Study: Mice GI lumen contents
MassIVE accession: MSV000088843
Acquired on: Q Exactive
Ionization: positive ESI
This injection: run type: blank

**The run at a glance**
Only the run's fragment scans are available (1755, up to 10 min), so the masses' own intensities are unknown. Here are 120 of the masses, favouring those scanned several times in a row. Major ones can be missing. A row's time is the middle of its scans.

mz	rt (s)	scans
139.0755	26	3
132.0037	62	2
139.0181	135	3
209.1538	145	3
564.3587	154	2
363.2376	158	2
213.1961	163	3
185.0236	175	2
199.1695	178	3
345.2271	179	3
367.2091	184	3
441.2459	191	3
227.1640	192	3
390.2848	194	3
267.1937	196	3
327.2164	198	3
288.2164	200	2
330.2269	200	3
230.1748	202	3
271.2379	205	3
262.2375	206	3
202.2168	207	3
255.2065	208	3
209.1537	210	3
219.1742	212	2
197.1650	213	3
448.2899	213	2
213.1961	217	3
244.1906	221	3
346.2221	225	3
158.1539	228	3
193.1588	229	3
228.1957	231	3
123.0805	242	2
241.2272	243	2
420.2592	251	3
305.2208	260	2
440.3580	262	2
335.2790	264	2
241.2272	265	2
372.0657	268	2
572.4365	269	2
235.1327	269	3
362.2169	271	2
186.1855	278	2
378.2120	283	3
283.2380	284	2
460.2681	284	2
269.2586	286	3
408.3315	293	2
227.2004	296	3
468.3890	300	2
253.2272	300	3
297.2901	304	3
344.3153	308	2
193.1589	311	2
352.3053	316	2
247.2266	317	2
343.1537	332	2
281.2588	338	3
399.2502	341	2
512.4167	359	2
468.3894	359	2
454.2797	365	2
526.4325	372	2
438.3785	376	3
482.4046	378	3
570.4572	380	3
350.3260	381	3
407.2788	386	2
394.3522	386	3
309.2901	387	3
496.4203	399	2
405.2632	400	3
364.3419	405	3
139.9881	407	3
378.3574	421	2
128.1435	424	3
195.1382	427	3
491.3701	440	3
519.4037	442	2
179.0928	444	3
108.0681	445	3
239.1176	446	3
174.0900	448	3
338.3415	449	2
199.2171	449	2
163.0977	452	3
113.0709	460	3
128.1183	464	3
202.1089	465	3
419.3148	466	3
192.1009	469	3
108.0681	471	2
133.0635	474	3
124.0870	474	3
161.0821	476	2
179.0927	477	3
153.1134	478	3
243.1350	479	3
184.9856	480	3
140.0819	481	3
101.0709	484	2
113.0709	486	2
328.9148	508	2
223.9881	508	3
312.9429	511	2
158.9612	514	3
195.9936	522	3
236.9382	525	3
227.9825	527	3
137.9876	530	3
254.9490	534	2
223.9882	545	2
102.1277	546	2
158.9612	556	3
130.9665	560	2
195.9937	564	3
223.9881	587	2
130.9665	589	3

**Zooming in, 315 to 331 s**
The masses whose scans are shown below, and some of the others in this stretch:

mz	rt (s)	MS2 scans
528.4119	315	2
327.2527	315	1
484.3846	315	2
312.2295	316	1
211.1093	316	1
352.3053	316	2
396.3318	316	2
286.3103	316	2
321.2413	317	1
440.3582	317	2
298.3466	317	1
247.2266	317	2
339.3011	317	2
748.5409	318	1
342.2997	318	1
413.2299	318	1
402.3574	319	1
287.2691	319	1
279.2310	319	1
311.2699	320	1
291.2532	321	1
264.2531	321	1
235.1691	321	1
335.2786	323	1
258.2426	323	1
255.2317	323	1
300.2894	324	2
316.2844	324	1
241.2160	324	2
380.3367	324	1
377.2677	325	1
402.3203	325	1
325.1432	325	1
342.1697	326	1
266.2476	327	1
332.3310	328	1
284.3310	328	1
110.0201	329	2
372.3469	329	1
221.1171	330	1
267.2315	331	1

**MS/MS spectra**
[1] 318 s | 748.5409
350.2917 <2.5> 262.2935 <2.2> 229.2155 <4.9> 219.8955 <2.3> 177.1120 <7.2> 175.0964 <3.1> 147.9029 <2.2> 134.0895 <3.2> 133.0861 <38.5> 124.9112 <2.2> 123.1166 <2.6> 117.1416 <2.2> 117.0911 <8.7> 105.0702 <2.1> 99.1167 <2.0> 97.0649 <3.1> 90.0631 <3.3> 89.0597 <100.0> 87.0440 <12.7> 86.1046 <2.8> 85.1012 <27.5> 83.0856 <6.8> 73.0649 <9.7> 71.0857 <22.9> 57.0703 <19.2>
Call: [M+NH4]+ of C36H74O14; a weak lead is CCCCCCCCCCOCCOCCOCCOCCOCCOCCOCCOCCOCCOCCOCCOCCOCCO or something close to it. (p = 0.60).
Peaks:
229.2155 = C14H29O2+
177.1120 = C8H17O4+
133.0861 = C6H13O3+
117.0911 = C6H13O2+
89.0597 = C4H9O2+
87.0440 = C4H7O2+
85.1012 = C6H13+
83.0856 = C6H11+
73.0649 = C4H9O+
71.0857 = C5H11+
57.0703 = C4H9+

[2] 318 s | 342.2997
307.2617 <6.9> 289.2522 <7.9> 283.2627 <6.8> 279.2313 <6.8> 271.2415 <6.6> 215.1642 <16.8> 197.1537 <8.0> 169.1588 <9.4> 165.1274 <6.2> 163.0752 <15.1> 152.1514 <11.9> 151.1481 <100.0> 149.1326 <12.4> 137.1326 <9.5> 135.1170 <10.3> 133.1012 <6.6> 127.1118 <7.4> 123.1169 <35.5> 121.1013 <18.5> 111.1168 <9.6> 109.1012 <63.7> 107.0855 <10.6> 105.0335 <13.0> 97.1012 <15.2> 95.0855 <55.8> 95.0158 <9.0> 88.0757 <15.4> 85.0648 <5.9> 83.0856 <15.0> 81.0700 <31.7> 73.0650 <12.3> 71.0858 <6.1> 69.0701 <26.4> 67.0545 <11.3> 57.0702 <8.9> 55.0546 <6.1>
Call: C20H40NO3+; most likely C20H36O3 as [M+NH4]+. No structure assigned. (p = 0.92).
Peaks:
289.2522 = C20H33O+ (loss of 2 H2O + NH3)
283.2627 = C18H35O2+ (loss of C2H5NO)
279.2313 = C18H31O2+
271.2415 = C20H31+
215.1642 = C12H23O3+
197.1537 = C12H21O2+
169.1588 = C11H21O+
165.1274 = C11H17O+
151.1481 = C11H19+
149.1326 = C11H17+
137.1326 = C10H17+
135.1170 = C10H15+
133.1012 = C10H13+
127.1118 = C8H15O+
111.1168 = C8H15+
109.1012 = C8H13+
107.0855 = C8H11+
105.0335 = C7H5O+
97.1012 = C7H13+
95.0855 = C7H11+
85.0648 = C5H9O+
83.0856 = C6H11+
81.0700 = C6H9+
73.0650 = C4H9O+
71.0858 = C5H11+
69.0701 = C5H9+
67.0545 = C5H7+
57.0702 = C4H9+
55.0546 = C4H7+

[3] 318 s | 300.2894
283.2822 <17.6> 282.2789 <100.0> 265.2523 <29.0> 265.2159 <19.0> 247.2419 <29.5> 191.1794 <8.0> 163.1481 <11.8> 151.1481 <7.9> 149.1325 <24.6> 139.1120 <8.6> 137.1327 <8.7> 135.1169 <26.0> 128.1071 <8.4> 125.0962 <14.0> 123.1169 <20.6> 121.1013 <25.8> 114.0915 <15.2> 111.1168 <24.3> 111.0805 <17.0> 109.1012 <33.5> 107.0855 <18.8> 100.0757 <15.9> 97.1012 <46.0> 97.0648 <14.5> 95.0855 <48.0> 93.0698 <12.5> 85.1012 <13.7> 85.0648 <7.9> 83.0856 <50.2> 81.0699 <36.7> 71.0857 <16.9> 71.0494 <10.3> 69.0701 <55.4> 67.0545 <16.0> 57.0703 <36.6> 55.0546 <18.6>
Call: Composition C18H38NO2+; not identified further. (p = 1.00). Likely class: Fatty Acyls.
Peaks:
282.2789 = C18H36NO+ (loss of H2O)
265.2523 = C18H33O+ (loss of H2O + NH3)
247.2419 = C18H31+ (loss of 2 H2O + NH3)
163.1481 = C12H19+
151.1481 = C11H19+
149.1325 = C11H17+
139.1120 = C9H15O+
137.1327 = C10H17+
135.1169 = C10H15+
128.1071 = C7H14NO+
125.0962 = C8H13O+
114.0915 = C6H12NO+
111.1168 = C8H15+
111.0805 = C7H11O+
109.1012 = C8H13+
107.0855 = C8H11+
100.0757 = C5H10NO+
97.1012 = C7H13+
97.0648 = C6H9O+
95.0855 = C7H11+
93.0698 = C7H9+
85.1012 = C6H13+
85.0648 = C5H9O+
83.0856 = C6H11+
81.0699 = C6H9+
71.0857 = C5H11+
71.0494 = C4H7O+
69.0701 = C5H9+
67.0545 = C5H7+
57.0703 = C4H9+
55.0546 = C4H7+

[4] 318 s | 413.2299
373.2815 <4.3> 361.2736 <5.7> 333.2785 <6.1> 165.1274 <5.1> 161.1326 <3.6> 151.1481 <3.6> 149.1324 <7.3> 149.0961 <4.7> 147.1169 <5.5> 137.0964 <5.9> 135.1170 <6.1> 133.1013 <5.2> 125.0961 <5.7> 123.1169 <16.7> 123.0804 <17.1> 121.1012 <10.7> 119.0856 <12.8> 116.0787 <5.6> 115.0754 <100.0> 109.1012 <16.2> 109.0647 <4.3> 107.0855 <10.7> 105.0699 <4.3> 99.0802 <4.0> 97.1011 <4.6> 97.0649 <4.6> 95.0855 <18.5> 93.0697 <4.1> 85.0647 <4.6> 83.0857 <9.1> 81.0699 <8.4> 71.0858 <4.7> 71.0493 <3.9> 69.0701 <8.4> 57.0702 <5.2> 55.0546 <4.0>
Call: By mass alone: 165.1274 C11H17O+, 149.1324 C11H17+, 147.1169 C11H15+, 137.0964 C9H13O+, 135.1170 C10H15+, 133.1013 C10H13+, 125.0961 C8H13O+, 123.0804 C8H11O+, 119.0856 C9H11+, 115.0754 C6H11O2+, 109.1012 C8H13+, 107.0855 C8H11+, 95.0855 C7H11+, 83.0857 C6H11+, 81.0699 C6H9+, 69.0701 C5H9+, 57.0702 C4H9+. Tentative formulas, best first: C18H38O8P+, score 0.17.

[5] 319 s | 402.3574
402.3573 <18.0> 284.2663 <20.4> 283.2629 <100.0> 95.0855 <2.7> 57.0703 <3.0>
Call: [M]+ of C23H48NO4; a weak lead is 2-hexadecanoyloxyethyl-bis(2-hydroxyethyl)-methylazanium, CCCCCCCCCCCCCCCC(=O)OCC[N+](C)(CCO)CCO or something close to it. (p = 0.70).
Peaks:
402.3573 = precursor
283.2629 = C18H35O2+

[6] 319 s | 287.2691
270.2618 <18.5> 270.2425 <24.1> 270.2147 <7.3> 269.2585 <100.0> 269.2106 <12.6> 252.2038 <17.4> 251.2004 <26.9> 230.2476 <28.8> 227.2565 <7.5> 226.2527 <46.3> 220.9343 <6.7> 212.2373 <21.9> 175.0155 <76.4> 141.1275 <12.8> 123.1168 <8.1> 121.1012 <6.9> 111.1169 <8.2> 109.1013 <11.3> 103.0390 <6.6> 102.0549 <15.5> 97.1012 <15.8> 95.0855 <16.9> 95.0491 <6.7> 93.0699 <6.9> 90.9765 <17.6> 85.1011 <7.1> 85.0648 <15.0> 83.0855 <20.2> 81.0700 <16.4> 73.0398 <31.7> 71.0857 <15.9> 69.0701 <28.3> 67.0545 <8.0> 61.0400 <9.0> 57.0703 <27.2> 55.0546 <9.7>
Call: C16H35N2O2+; most likely C16H34N2O2 as [M+H]+. No structure assigned. (p = 0.82).
Peaks:
270.2425 = C16H32NO2+ (loss of NH3)
269.2585 = C16H33N2O+ (loss of H2O)
230.2476 = C14H32NO+ (loss of C2H3NO)
226.2527 = C15H32N+ (loss of CH3NO2)
212.2373 = C14H30N+ (loss of C2H5NO2)
141.1275 = C9H17O+
111.1169 = C8H15+
109.1013 = C8H13+
102.0549 = C4H8NO2+
97.1012 = C7H13+
95.0855 = C7H11+
95.0491 = C6H7O+
93.0699 = C7H9+
85.1011 = C6H13+
85.0648 = C5H9O+
83.0855 = C6H11+
81.0700 = C6H9+
73.0398 = C2H5N2O+
71.0857 = C5H11+
69.0701 = C5H9+
67.0545 = C5H7+
57.0703 = C4H9+
55.0546 = C4H7+

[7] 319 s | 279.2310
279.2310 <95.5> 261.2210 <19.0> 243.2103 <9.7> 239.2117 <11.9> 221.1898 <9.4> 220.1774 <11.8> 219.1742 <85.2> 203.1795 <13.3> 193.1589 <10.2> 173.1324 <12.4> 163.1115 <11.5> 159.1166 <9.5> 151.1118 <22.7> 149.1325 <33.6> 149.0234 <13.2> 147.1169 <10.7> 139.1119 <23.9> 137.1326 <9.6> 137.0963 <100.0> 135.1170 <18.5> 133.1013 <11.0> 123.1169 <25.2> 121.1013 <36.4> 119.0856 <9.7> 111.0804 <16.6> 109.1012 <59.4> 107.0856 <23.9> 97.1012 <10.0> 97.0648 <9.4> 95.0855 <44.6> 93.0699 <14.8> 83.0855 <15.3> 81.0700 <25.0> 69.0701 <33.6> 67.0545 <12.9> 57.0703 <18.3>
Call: Composition C18H31O2+; not identified further. (p = 0.99).
Peaks:
279.2310 = precursor
261.2210 = C18H29O+ (loss of H2O)
243.2103 = C18H27+ (loss of 2 H2O)
221.1898 = C15H25O+ (loss of C3H6O)
219.1742 = C15H23O+ (loss of C3H8O)
203.1795 = C15H23+ (loss of C3H8O2)
193.1589 = C13H21O+ (loss of C5H10O)
163.1115 = C11H15O+
151.1118 = C10H15O+
149.1325 = C11H17+
147.1169 = C11H15+
139.1119 = C9H15O+
137.1326 = C10H17+
137.0963 = C9H13O+
135.1170 = C10H15+
133.1013 = C10H13+
119.0856 = C9H11+
111.0804 = C7H11O+
109.1012 = C8H13+
107.0856 = C8H11+
97.1012 = C7H13+
97.0648 = C6H9O+
95.0855 = C7H11+
93.0699 = C7H9+
83.0855 = C6H11+
81.0700 = C6H9+
69.0701 = C5H9+
67.0545 = C5H7+
57.0703 = C4H9+

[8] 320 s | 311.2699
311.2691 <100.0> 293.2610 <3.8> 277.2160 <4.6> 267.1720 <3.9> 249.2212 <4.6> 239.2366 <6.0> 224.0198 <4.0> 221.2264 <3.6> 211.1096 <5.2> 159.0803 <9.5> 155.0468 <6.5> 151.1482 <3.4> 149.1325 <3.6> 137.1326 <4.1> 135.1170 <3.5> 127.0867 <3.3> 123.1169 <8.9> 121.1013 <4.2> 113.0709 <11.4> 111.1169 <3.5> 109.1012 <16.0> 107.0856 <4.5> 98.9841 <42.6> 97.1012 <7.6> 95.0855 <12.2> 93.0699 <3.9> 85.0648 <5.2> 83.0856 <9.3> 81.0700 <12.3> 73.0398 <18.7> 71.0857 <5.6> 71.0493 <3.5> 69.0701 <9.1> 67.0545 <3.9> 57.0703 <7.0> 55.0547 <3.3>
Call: By mass alone: 151.1482 C11H19+, 149.1325 C11H17+, 137.1326 C10H17+, 135.1170 C10H15+, 127.0867 C6H11N2O+, 113.0709 C5H9N2O+, 111.1169 C8H15+, 109.1012 C8H13+, 107.0856 C8H11+, 97.1012 C7H13+, 95.0855 C7H11+, 93.0699 C7H9+, 85.0648 C5H9O+, 83.0856 C6H11+, 81.0700 C6H9+, 73.0398 C2H5N2O+, 71.0857 C5H11+, 71.0493 C4H7O+, 69.0701 C5H9+, 67.0545 C5H7+, 57.0703 C4H9+, 55.0547 C4H7+.

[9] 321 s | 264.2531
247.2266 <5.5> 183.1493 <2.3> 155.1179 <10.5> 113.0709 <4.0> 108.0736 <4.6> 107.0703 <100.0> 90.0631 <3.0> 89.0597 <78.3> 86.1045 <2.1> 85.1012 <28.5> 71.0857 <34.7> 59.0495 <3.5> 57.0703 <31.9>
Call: C14H34NO3+; most likely C14H30O3 as [M+NH4]+. No structure assigned. (p = 0.96).
Peaks:
247.2266 = C14H31O3+ (loss of NH3)
107.0703 = C4H11O3+
85.1012 = C6H13+
71.0857 = C5H11+
57.0703 = C4H9+
Structure candidates for C14H30O3 [M+NH4]+, most likely first:
2-(2-decoxyethoxy)ethanol, CCCCCCCCCCOCCOCCO 24%
2-[2-(8-methylnonoxy)ethoxy]ethanol, CC(C)CCCCCCCOCCOCCO 8%
2-[2-(7-methylnonoxy)ethoxy]ethanol, CCC(C)CCCCCCOCCOCCO 4%
other 64%

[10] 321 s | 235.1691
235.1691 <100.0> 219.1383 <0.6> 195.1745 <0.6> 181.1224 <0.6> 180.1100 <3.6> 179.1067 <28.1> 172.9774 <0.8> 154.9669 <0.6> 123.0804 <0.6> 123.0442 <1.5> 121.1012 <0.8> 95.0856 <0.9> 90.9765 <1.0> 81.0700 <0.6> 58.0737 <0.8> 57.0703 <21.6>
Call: [M+H]+ of C15H22O2, probably 3,5-Ditert-butyl-4-hydroxybenzaldehyde, CC(C)(C)c1cc(C=O)cc(C(C)(C)C)c1O. (p = 0.87).
Peaks:
235.1691 = precursor
179.1067 = C11H15O2+ (piece *c1cc(C=O)cc(C(C)(C)C)c1O)
123.0442 = C7H7O2+
57.0703 = C4H9+ (piece *C(C)(C)C)
Structure candidates for C15H22O2 [M+H]+, most likely first:
3,5-Ditert-butyl-4-hydroxybenzaldehyde, CC(C)(C)c1cc(C=O)cc(C(C)(C)C)c1O 87%
3,5-Di-tert-butylsalicylaldehyde, CC(C)(C)c1cc(C=O)c(O)c(C(C)(C)C)c1 6%
other 7%

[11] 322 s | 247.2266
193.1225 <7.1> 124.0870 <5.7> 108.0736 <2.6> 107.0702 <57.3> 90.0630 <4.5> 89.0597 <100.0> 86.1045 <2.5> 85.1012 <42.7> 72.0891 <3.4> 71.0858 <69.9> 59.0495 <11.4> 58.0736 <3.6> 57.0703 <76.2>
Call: Appears at about the same time as scan 9, and together they fit one molecule, C14H30O3, as [M+NH4]+ there and [M+H]+ here. [M+H]+ of C14H30O3; a weak lead is 2-(2-decoxyethoxy)ethanol, CCCCCCCCCCOCCOCCO or something close to it. (p = 0.69). Likely class: Organooxygen compounds.
Peaks:
107.0702 = C4H11O3+
85.1012 = C6H13+
71.0858 = C5H11+
59.0495 = C3H7O+
57.0703 = C4H9+

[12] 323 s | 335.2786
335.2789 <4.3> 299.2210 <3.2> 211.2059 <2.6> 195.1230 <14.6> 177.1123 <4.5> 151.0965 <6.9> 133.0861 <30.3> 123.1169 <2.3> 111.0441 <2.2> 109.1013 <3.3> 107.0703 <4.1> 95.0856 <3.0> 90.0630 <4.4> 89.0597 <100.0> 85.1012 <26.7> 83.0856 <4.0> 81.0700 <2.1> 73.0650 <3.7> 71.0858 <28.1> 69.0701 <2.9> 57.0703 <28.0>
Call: [M+H]+ of C18H38O5; a weak lead is 2-[2-[2-(2-decoxyethoxy)ethoxy]ethoxy]ethanol, CCCCCCCCCCOCCOCCOCCOCCO or something close to it. (p = 0.68).
Peaks:
335.2789 = precursor
195.1230 = C8H19O5+
151.0965 = C6H15O4+
107.0703 = C4H11O3+
85.1012 = C6H13+
71.0858 = C5H11+
57.0703 = C4H9+

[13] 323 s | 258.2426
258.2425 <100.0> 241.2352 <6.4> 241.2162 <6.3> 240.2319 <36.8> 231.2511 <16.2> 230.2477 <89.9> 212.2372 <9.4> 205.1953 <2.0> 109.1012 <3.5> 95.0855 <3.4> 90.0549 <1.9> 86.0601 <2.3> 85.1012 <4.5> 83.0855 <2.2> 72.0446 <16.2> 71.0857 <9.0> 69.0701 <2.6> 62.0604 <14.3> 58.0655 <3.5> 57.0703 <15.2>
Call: C15H32NO2+; most likely C15H31NO2 as [M+H]+. No structure assigned. (p = 0.92). Likely class: Carboxylic acids and derivatives.
Peaks:
258.2425 = precursor
241.2162 = C15H29O2+ (loss of NH3)
240.2319 = C15H30NO+ (loss of H2O)
230.2477 = C14H32NO+ (loss of CO)
212.2372 = C14H30N+ (loss of CH2O2)
85.1012 = C6H13+
72.0446 = C3H6NO+
71.0857 = C5H11+
62.0604 = C2H8NO+
57.0703 = C4H9+
Structure candidates for C15H31NO2 [M+H]+, most likely first:
CCCCCCCCCCCCN(C=O)CCO (in silico) 20%
other 80%

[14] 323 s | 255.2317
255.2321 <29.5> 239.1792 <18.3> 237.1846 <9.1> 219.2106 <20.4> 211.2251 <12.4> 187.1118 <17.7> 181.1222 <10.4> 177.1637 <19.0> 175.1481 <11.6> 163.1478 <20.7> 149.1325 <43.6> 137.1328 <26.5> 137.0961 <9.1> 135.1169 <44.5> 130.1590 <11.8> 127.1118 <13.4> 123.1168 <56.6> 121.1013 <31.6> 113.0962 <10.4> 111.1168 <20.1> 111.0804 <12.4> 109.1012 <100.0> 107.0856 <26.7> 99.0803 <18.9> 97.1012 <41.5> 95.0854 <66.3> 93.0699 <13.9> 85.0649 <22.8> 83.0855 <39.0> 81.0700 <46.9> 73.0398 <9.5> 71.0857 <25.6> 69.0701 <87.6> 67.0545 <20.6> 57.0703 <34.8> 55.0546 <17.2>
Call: Composition C16H31O2+; not identified further. (p = 1.00).
Peaks:
255.2321 = precursor
219.2106 = C16H27+ (loss of 2 H2O)
177.1637 = C13H21+
175.1481 = C13H19+
137.1328 = C10H17+
137.0961 = C9H13O+
135.1169 = C10H15+
127.1118 = C8H15O+
113.0962 = C7H13O+
111.1168 = C8H15+
111.0804 = C7H11O+
109.1012 = C8H13+
107.0856 = C8H11+
99.0803 = C6H11O+
97.1012 = C7H13+
95.0854 = C7H11+
93.0699 = C7H9+
85.0649 = C5H9O+
83.0855 = C6H11+
81.0700 = C6H9+
71.0857 = C5H11+
69.0701 = C5H9+
67.0545 = C5H7+
57.0703 = C4H9+
55.0546 = C4H7+

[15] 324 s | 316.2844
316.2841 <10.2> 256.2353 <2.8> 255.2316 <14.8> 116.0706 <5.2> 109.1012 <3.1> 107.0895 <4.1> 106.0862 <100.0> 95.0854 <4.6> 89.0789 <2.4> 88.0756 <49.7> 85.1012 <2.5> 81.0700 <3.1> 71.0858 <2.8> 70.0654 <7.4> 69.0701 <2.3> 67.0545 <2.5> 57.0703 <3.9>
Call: Likely N,N-bis(2-hydroxyethyl)tetradecanamide, CCCCCCCCCCCCCC(=O)N(CCO)CCO or a close isomer (C18H37NO3, [M+H]+). (p = 0.72). Likely class: Fatty Acyls.
Peaks:
316.2841 = precursor
255.2316 = C16H31O2+ (loss of C2H7NO)
116.0706 = C5H10NO2+
106.0862 = C4H12NO2+
95.0854 = C7H11+
88.0756 = C4H10NO+
70.0654 = C4H8N+

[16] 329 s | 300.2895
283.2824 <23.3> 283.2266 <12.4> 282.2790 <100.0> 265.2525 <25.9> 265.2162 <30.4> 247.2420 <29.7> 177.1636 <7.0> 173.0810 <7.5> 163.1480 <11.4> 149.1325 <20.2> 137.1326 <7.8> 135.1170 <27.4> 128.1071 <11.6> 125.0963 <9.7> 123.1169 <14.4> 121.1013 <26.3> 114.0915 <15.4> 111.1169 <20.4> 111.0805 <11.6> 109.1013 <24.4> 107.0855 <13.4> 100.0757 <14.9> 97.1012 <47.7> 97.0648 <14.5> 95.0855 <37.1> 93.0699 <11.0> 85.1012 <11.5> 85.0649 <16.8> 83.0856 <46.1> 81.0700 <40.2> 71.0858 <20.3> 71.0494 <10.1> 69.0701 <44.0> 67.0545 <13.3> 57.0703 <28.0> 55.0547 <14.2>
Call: Composition C18H38NO2+; not identified further. (p = 1.00). Likely class: Fatty Acyls.
Peaks:
282.2790 = C18H36NO+ (loss of H2O)
265.2525 = C18H33O+ (loss of H2O + NH3)
247.2420 = C18H31+ (loss of 2 H2O + NH3)
163.1480 = C12H19+
149.1325 = C11H17+
137.1326 = C10H17+
135.1170 = C10H15+
128.1071 = C7H14NO+
125.0963 = C8H13O+
114.0915 = C6H12NO+
111.1169 = C8H15+
111.0805 = C7H11O+
109.1013 = C8H13+
107.0855 = C8H11+
100.0757 = C5H10NO+
97.1012 = C7H13+
97.0648 = C6H9O+
95.0855 = C7H11+
93.0699 = C7H9+
85.1012 = C6H13+
85.0649 = C5H9O+
83.0856 = C6H11+
81.0700 = C6H9+
71.0858 = C5H11+
71.0494 = C4H7O+
69.0701 = C5H9+
67.0545 = C5H7+
57.0703 = C4H9+
55.0547 = C4H7+

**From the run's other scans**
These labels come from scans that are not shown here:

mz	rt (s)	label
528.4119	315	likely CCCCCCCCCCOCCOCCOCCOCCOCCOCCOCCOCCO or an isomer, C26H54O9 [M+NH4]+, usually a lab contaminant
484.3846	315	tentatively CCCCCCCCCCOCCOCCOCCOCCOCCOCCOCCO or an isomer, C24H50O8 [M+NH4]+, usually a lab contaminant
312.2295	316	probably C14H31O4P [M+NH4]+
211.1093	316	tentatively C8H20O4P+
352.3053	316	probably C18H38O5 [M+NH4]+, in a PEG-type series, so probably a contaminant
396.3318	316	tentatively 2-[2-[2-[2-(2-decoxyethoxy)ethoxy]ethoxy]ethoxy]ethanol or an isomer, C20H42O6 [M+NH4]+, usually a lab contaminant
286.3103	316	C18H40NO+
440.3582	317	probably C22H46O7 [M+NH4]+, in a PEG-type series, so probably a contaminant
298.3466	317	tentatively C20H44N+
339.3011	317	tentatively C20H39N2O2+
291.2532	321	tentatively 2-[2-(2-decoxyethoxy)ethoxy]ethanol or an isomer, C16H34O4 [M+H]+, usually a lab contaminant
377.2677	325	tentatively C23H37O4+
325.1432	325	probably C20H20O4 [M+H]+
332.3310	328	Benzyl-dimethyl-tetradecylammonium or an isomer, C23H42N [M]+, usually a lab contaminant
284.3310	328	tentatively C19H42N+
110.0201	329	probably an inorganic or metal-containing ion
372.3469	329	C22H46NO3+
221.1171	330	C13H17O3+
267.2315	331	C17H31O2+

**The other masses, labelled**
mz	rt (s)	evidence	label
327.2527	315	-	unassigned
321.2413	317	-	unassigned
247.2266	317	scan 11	tentatively 2-(2-decoxyethoxy)ethanol or an isomer, C14H30O3 [M+H]+, usually a lab contaminant
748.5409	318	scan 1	tentatively CCCCCCCCCCOCCOCCOCCOCCOCCOCCOCCOCCOCCOCCOCCOCCOCCO or an isomer, C36H74O14 [M+NH4]+, usually a lab contaminant
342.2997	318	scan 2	probably C20H36O3 [M+NH4]+
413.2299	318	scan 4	unassigned
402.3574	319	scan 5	tentatively 2-hexadecanoyloxyethyl-bis(2-hydroxyethyl)-methylazanium or an isomer, C23H48NO4 [M]+, usually a lab contaminant
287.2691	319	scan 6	probably C16H34N2O2 [M+H]+
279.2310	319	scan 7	C18H31O2+
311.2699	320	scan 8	unassigned
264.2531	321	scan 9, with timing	probably [M+NH4]+ of the molecule that gives 247.2266 (tentatively 2-(2-decoxyethoxy)ethanol or an isomer), usually a lab contaminant
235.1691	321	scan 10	likely 3,5-Ditert-butyl-4-hydroxybenzaldehyde, C15H22O2 [M+H]+, usually a lab contaminant
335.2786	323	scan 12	tentatively 2-[2-[2-(2-decoxyethoxy)ethoxy]ethoxy]ethanol or an isomer, C18H38O5 [M+H]+, usually a lab contaminant
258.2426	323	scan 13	probably C15H31NO2 [M+H]+
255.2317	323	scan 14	C16H31O2+
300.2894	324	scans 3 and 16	C18H38NO2+
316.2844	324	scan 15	likely N,N-bis(2-hydroxyethyl)tetradecanamide or an isomer, C18H37NO3 [M+H]+, usually a lab contaminant
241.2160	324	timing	probably [M+H-NH3]+ of the molecule that gives 258.2426 (C15H31NO2)
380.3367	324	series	probably a PEG-type polymer or detergent, in a series with steps of C2H4O
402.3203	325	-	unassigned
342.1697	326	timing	probably [M+NH4]+ of the molecule that gives 325.1432 (C20H20O4)
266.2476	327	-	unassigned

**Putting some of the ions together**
- At 317 s, 2 masses probably come from one molecule, tentatively 2-(2-decoxyethoxy)ethanol or an isomer (C14H30O3), usually a lab contaminant: 247.2266 [M+H]+ and 264.2531 [M+NH4]+.
- At 323 s, 2 masses probably come from one molecule, C15H31NO2: 258.2426 [M+H]+ and 241.2160 [M+H-NH3]+.
- At 325 s, 2 masses probably come from one molecule, C20H20O4: 325.1432 [M+H]+ and 342.1697 [M+NH4]+.